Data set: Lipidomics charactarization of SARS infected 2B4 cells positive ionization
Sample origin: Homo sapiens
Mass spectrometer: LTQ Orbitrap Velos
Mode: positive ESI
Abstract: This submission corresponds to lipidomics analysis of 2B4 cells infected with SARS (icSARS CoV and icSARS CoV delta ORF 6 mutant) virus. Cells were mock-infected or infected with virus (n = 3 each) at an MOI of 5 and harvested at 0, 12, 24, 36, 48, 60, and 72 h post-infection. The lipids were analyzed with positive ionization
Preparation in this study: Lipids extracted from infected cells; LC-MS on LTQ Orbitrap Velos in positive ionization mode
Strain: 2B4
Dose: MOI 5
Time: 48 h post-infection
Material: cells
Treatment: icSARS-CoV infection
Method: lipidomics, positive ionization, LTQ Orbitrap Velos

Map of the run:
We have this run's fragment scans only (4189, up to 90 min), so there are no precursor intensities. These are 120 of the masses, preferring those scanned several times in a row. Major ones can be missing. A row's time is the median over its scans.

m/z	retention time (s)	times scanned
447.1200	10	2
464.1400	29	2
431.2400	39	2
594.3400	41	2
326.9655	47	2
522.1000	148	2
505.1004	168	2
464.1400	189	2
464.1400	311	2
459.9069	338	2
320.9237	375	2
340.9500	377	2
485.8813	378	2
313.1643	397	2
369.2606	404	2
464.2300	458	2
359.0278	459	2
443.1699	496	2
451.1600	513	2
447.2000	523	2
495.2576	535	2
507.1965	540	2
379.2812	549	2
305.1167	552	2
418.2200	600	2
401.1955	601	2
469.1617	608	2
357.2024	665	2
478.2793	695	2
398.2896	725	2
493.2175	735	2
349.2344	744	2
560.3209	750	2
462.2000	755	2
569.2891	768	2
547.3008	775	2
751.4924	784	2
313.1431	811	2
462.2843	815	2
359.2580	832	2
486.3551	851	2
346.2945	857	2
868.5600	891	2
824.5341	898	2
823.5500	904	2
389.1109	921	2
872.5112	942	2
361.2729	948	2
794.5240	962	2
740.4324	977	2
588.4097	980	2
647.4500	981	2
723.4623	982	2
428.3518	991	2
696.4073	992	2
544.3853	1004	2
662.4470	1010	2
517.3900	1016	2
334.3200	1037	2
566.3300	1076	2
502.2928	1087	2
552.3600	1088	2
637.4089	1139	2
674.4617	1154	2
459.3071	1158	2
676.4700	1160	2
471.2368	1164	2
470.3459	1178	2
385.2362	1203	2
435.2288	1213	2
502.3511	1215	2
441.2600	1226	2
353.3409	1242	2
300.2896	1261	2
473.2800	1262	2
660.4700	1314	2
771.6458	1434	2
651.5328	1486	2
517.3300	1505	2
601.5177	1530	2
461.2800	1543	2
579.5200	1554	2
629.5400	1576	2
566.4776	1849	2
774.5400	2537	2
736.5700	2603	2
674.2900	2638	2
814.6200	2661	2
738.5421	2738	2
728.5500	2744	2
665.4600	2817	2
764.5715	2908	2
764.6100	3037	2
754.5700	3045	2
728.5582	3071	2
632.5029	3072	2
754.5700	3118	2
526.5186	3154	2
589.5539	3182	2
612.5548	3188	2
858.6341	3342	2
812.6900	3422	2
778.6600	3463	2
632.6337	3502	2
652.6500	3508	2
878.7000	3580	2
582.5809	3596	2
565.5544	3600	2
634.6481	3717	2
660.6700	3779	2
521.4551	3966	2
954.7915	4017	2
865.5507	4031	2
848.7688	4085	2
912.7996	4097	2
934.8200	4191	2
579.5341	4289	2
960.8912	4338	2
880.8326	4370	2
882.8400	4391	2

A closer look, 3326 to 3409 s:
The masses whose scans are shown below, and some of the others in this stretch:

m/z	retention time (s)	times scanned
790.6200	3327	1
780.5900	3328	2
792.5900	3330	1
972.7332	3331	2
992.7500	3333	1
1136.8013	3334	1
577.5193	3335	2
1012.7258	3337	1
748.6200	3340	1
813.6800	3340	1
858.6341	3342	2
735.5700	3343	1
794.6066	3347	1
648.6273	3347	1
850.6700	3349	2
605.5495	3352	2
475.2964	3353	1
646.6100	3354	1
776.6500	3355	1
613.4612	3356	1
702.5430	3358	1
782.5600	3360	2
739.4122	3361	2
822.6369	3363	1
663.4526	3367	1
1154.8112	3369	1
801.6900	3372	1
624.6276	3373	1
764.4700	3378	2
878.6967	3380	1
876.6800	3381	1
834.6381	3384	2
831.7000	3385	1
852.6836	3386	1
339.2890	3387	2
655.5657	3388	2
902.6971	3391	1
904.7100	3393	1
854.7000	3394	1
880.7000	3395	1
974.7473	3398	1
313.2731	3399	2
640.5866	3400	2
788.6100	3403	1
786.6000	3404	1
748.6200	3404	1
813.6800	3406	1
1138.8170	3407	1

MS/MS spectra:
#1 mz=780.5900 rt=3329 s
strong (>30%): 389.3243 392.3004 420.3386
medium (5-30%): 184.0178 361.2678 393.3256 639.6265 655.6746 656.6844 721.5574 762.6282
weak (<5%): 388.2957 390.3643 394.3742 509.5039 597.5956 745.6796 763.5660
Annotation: Best ion formula, uncertain: C45H83NO7P+.

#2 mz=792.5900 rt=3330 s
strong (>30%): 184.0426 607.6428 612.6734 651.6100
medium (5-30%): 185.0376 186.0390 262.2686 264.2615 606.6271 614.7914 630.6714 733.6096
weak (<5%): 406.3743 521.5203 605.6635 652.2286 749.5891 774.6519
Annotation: Tentatively the lipid PC 38:4 (C46H84NO8P, [M+H-H2O]+). (p = 0.69).
Fragment ions:
- 651.6100 = C45H79O2+

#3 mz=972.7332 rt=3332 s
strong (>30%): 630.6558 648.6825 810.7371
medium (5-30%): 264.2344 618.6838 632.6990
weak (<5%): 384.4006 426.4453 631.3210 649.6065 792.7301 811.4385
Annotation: Likely formula C54H101NO13 ([M+H]+, ion C54H102NO13+). A better scan would help confirm this. (p = 0.92).
Fragment ions:
- 630.6558 = C43H84NO+

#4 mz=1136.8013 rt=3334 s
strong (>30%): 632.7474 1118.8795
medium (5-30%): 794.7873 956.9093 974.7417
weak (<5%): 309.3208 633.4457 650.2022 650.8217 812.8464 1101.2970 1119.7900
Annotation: Best ion formula, uncertain: C60H114NO18+. A better scan would help confirm this. Some main peaks are unassigned, so the spectrum may be mixed.

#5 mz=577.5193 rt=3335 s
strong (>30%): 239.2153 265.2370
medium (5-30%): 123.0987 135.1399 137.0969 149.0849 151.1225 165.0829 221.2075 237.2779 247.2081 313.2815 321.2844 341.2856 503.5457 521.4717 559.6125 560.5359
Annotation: Composition C37H69O4+; not identified further. A better scan would help confirm this. Some main peaks are unassigned, so the spectrum may be mixed.

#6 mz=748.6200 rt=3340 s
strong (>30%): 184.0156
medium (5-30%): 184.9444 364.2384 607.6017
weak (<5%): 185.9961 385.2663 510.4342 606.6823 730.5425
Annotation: Tentatively the lipid PE O-37:0 (C42H86NO7P, [M+H]+). A better scan would help confirm this. (p = 0.68).
Fragment ions:
- 184.0156 = C7H7NO3P+
- 607.6017 = C40H79O3+

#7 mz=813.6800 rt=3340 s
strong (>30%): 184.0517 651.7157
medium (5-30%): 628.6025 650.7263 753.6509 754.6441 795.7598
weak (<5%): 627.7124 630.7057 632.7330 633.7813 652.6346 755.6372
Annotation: Best ion formula, uncertain: C47H94N2O6P+. A better scan would help confirm this. (p = 0.69).
Fragment ions:
- 628.6025 = C42H78NO2+
- 651.7157 = C43H91N2O+
- 753.6509 = C46H90O5P+ (CH4N2O lost)
- 754.6441 = C45H89NO5P+ (C2H5NO lost)

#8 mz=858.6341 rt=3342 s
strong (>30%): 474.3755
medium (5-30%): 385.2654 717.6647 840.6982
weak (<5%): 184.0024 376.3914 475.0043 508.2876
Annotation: Composition C51H89NO7P+; not identified further. A better scan would help confirm this.

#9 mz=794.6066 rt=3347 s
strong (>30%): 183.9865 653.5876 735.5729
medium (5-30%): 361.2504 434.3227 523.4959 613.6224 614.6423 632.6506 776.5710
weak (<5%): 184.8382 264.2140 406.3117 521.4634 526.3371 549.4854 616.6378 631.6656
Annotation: Best ion formula, uncertain: C46H85NO7P+.

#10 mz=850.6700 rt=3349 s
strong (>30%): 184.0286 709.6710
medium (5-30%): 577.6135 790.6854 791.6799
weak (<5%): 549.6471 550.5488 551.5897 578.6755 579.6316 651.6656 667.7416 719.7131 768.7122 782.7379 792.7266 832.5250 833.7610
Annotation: Best ion formula, uncertain: C50H93NO7P+. A better scan would help confirm this.

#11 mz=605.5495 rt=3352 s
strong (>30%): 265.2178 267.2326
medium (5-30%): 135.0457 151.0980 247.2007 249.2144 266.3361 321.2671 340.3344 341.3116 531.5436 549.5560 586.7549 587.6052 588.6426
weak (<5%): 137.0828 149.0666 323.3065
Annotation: Best ion formula, uncertain: C39H73O4+.

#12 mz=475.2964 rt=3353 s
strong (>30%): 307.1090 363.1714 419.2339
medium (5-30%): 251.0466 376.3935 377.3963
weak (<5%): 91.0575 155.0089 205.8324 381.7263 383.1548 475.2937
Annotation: Likely formula C28H43O4P ([M+H]+, ion C28H44O4P+). (p = 0.97). Likely class: Organic phosphoric acids and derivatives.
Ranked candidates for C28H43O4P [M+H]+:
- bis(2,4-ditert-butylphenyl) hydrogen phosphate, CC(C)(C)c1ccc(OP(=O)(O)Oc2ccc(C(C)(C)C)cc2C(C)(C)C)c(C(C)(C)C)c1, p=35%
- something else, p=65%
Fragment ions:
- 251.0466 = C12H12O4P+
- 307.1090 = C16H20O4P+
- 363.1714 = C20H28O4P+
- 419.2339 = C24H36O4P+ (C4H8 lost)
- 475.2937 = precursor

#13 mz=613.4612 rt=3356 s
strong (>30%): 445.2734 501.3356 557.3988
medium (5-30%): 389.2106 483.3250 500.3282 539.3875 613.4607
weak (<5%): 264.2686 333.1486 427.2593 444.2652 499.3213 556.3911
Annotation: Ranked ion formulas (unconfirmed): C42H61O3+ 0.67. Top candidate: [M+H]+ of C42H60O3. Under C42H61O3+: fragment formulas: 557.3988 C38H53O3+, 539.3875 C38H51O2+, 501.3356 C34H45O3+, 483.3250 C34H43O2+, 445.2734 C30H37O3+, 389.2106 C26H29O3+, 333.1486 C22H21O3+. Neutral losses: C4H8 to 557.3988.

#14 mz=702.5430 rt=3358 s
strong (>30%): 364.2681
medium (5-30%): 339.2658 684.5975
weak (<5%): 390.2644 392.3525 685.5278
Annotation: Best ion formula, uncertain: C39H77NO7P+.

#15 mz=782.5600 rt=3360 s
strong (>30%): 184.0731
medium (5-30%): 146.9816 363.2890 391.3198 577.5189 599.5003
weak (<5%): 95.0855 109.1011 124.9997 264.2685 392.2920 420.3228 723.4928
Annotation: Best ion formula, uncertain: C42H82NNaO8P+. (p = 0.64).
Fragment ions:
- 146.9816 = C2H5NaO4P+
- 363.2890 = C23H39O3+

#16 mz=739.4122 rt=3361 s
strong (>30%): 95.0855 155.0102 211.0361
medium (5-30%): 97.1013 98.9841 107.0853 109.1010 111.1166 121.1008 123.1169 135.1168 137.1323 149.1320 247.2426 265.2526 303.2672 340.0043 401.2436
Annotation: Fragments with one fitting formula: 149.1320 C11H17+, 137.1323 C10H17+, 135.1168 C10H15+, 123.1169 C9H15+, 121.1008 C9H13+, 111.1166 C8H15+, 109.1010 C8H13+, 107.0853 C8H11+, 97.1013 C7H13+, 95.0855 C7H11+.

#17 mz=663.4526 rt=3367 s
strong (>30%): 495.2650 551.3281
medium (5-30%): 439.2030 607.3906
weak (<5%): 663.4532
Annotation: Likely Tris(2,4-di-tert-butylphenyl)phosphate, CC(C)(C)c1ccc(OP(=O)(Oc2ccc(C(C)(C)C)cc2C(C)(C)C)Oc2ccc(C(C)(C)C)cc2C(C)(C)C)c(C(C)(C)C)c1 or a close isomer (C42H63O4P, [M+H]+). (p = 0.75).
Ranked candidates for C42H63O4P [M+H]+:
- Tris(2,4-di-tert-butylphenyl)phosphate, CC(C)(C)c1ccc(OP(=O)(Oc2ccc(C(C)(C)C)cc2C(C)(C)C)Oc2ccc(C(C)(C)C)cc2C(C)(C)C)c(C(C)(C)C)c1, p=40%
- tris(3,5-ditert-butylphenyl) phosphate, CC(C)(C)c1cc(OP(=O)(Oc2cc(C(C)(C)C)cc(C(C)(C)C)c2)Oc2cc(C(C)(C)C)cc(C(C)(C)C)c2)cc(C(C)(C)C)c1, p=4%
- something else, p=56%
Fragment ions:
- 439.2030 = C26H32O4P+
- 495.2650 = C30H40O4P+
- 551.3281 = C34H48O4P+
- 607.3906 = C38H56O4P+ (C4H8 lost)
- 663.4532 = precursor

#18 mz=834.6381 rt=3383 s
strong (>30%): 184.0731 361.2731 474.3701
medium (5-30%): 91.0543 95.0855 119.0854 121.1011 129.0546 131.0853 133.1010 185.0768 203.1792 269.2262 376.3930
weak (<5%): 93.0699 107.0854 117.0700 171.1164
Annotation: Composition C49H89NO7P+; not identified further. (p = 0.93).
Fragment ions:
- 91.0543 = C7H7+
- 93.0699 = C7H9+
- 95.0855 = C7H11+
- 107.0854 = C8H11+
- 117.0700 = C9H9+
- 119.0854 = C9H11+
- 121.1011 = C9H13+
- 129.0546 = C6H9O3+
- 131.0853 = C10H11+
- 133.1010 = C10H13+
- 171.1164 = C13H15+
- 184.0731 = C5H15NO4P+
- 203.1792 = C15H23+
- 269.2262 = C20H29+
- 361.2731 = C23H37O3+
- 376.3930 = C26H50N+
- 474.3701 = C26H53NO4P+

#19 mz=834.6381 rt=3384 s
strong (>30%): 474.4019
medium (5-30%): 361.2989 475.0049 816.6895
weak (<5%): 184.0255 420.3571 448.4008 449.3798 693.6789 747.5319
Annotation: Composition C49H89NO7P+; not identified further. A better scan would help confirm this.

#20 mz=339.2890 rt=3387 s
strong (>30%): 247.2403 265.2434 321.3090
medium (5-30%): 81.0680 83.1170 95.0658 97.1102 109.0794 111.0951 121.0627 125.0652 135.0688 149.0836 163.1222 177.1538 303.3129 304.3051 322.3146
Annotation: Best ion formula, uncertain: C21H39O3+. A better scan would help confirm this. Some main peaks are unassigned, so the spectrum may be mixed.

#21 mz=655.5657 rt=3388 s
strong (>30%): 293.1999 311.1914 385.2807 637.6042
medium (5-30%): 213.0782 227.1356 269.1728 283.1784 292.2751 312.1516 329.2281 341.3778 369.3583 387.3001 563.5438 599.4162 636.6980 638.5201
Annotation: Composition C43H75O4+; not identified further. A better scan would help confirm this. Some main peaks are unassigned, so the spectrum may be mixed.

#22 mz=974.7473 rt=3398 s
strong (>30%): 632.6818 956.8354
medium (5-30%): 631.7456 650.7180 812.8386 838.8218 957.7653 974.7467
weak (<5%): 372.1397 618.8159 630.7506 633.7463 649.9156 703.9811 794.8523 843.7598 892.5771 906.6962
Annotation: Best ion formula, uncertain: C54H104NO13+. A better scan would help confirm this. Some main peaks are unassigned, so the spectrum may be mixed.

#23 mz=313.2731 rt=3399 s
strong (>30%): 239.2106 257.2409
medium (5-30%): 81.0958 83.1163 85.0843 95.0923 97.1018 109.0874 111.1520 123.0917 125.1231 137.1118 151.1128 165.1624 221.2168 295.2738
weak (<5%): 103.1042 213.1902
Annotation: Composition C19H37O3+; not identified further. A better scan would help confirm this. Some main peaks are unassigned, so the spectrum may be mixed.

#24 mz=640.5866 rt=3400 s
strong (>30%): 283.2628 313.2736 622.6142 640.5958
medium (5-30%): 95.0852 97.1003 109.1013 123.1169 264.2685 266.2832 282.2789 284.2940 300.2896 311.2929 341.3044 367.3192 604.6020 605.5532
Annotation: Precursor ion composition C39H78NO5+; no structure assigned.
Fragment ions:
- 95.0852 = C7H11+
- 97.1003 = C7H13+
- 109.1013 = C8H13+
- 123.1169 = C9H15+
- 264.2685 = C18H34N+
- 266.2832 = C18H36N+
- 282.2789 = C18H36NO+
- 283.2628 = C18H35O2+
- 284.2940 = C18H38NO+
- 300.2896 = C18H38NO2+
- 311.2929 = C20H39O2+
- 313.2736 = C19H37O3+
- 341.3044 = C21H41O3+
- 367.3192 = C23H43O3+
- 605.5532 = C39H73O4+ (H2O + NH3 lost)

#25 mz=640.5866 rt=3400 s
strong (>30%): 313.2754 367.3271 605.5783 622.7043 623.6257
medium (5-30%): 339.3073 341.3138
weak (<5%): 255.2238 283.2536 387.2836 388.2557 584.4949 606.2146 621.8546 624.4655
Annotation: Best ion formula, uncertain: C39H78NO5+.

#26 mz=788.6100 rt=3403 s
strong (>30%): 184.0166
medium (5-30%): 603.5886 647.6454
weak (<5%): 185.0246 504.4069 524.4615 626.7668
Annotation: Tentatively the lipid PC 36:1 (C44H86NO8P, [M+H]+). A better scan would help confirm this. (p = 0.56).
Fragment ions:
- 184.0166 = C7H7NO3P+

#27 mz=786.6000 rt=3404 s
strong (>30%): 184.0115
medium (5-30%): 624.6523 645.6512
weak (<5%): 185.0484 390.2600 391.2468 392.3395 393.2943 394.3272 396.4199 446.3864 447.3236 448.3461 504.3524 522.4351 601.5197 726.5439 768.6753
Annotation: Best ion formula, uncertain: C44H85NO8P+. A better scan would help confirm this.

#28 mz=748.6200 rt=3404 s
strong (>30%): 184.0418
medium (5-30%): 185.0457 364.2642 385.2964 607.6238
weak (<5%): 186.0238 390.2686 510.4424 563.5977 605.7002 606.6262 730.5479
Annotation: Best ion formula, uncertain: C42H87NO7P+. A better scan would help confirm this.

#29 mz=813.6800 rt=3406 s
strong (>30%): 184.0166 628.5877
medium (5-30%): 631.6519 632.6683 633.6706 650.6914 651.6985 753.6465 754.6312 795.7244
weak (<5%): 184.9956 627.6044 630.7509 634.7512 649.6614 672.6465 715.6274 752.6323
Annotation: Best ion formula, uncertain: C47H94N2O6P+. A better scan would help confirm this. (p = 0.65).
Fragment ions:
- 184.0166 = C7H7NO3P+
- 631.6519 = C42H83N2O+
- 632.6683 = C43H86NO+
- 651.6985 = C44H91O2+

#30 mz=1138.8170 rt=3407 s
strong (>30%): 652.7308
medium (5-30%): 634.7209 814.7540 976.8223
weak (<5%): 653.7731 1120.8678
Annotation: Best ion formula, uncertain: C60H116NO18+. A better scan would help confirm this.

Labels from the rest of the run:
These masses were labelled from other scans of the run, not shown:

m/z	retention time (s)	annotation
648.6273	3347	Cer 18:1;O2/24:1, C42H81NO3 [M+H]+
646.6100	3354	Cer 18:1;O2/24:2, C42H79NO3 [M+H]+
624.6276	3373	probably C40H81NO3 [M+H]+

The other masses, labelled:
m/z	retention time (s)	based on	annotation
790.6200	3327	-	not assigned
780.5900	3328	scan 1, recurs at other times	tentatively C45H83NO7P+ (perhaps background, or a peak's tail)
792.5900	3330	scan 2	tentatively PC 38:4, C46H84NO8P [M+H-H2O]+
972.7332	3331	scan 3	probably C54H101NO13 [M+H]+
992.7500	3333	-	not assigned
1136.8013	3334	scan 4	tentatively C60H114NO18+ (the spectrum may be mixed)
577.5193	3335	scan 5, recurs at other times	probably C37H69O4+ (the spectrum may be mixed) (perhaps background, or a peak's tail)
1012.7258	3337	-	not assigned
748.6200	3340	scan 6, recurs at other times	tentatively PE O-37:0, C42H86NO7P [M+H]+ (perhaps background, or a peak's tail)
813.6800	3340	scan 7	tentatively C47H94N2O6P+
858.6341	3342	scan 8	probably C51H89NO7P+
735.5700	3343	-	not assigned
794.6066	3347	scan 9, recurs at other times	tentatively C46H85NO7P+ (perhaps background, or a peak's tail)
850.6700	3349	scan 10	tentatively C50H93NO7P+
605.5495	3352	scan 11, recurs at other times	tentatively C39H73O4+ (perhaps background, or a peak's tail)
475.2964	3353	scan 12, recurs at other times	probably C28H43O4P [M+H]+ (perhaps background, or a peak's tail)
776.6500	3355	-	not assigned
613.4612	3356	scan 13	not assigned
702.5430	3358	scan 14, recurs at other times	tentatively C39H77NO7P+ (perhaps background, or a peak's tail)
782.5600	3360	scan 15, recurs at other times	tentatively C42H82NNaO8P+ (perhaps background, or a peak's tail)
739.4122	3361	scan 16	not assigned
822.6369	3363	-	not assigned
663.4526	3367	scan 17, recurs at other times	likely Tris(2,4-di-tert-butylphenyl)phosphate or an isomer, C42H63O4P [M+H]+, usually a lab contaminant (perhaps background, or a peak's tail)
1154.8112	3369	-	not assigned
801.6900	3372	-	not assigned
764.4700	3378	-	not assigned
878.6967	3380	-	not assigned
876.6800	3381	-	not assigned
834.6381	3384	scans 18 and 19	C49H89NO7P+
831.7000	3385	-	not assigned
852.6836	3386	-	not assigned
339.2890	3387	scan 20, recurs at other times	tentatively C21H39O3+ (the spectrum may be mixed) (perhaps background, or a peak's tail)
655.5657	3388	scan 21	probably C43H75O4+ (the spectrum may be mixed)
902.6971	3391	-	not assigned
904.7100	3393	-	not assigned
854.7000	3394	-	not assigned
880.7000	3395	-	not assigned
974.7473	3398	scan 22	tentatively C54H104NO13+ (the spectrum may be mixed)
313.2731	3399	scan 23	probably C19H37O3+ (the spectrum may be mixed)
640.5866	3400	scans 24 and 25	C39H78NO5+
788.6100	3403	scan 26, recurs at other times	tentatively PC 36:1, C44H86NO8P [M+H]+ (perhaps background, or a peak's tail)
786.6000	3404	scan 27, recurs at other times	tentatively C44H85NO8P+ (perhaps background, or a peak's tail)
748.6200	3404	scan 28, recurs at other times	tentatively C42H87NO7P+ (perhaps background, or a peak's tail)
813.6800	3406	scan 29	tentatively C47H94N2O6P+
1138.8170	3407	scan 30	tentatively C60H116NO18+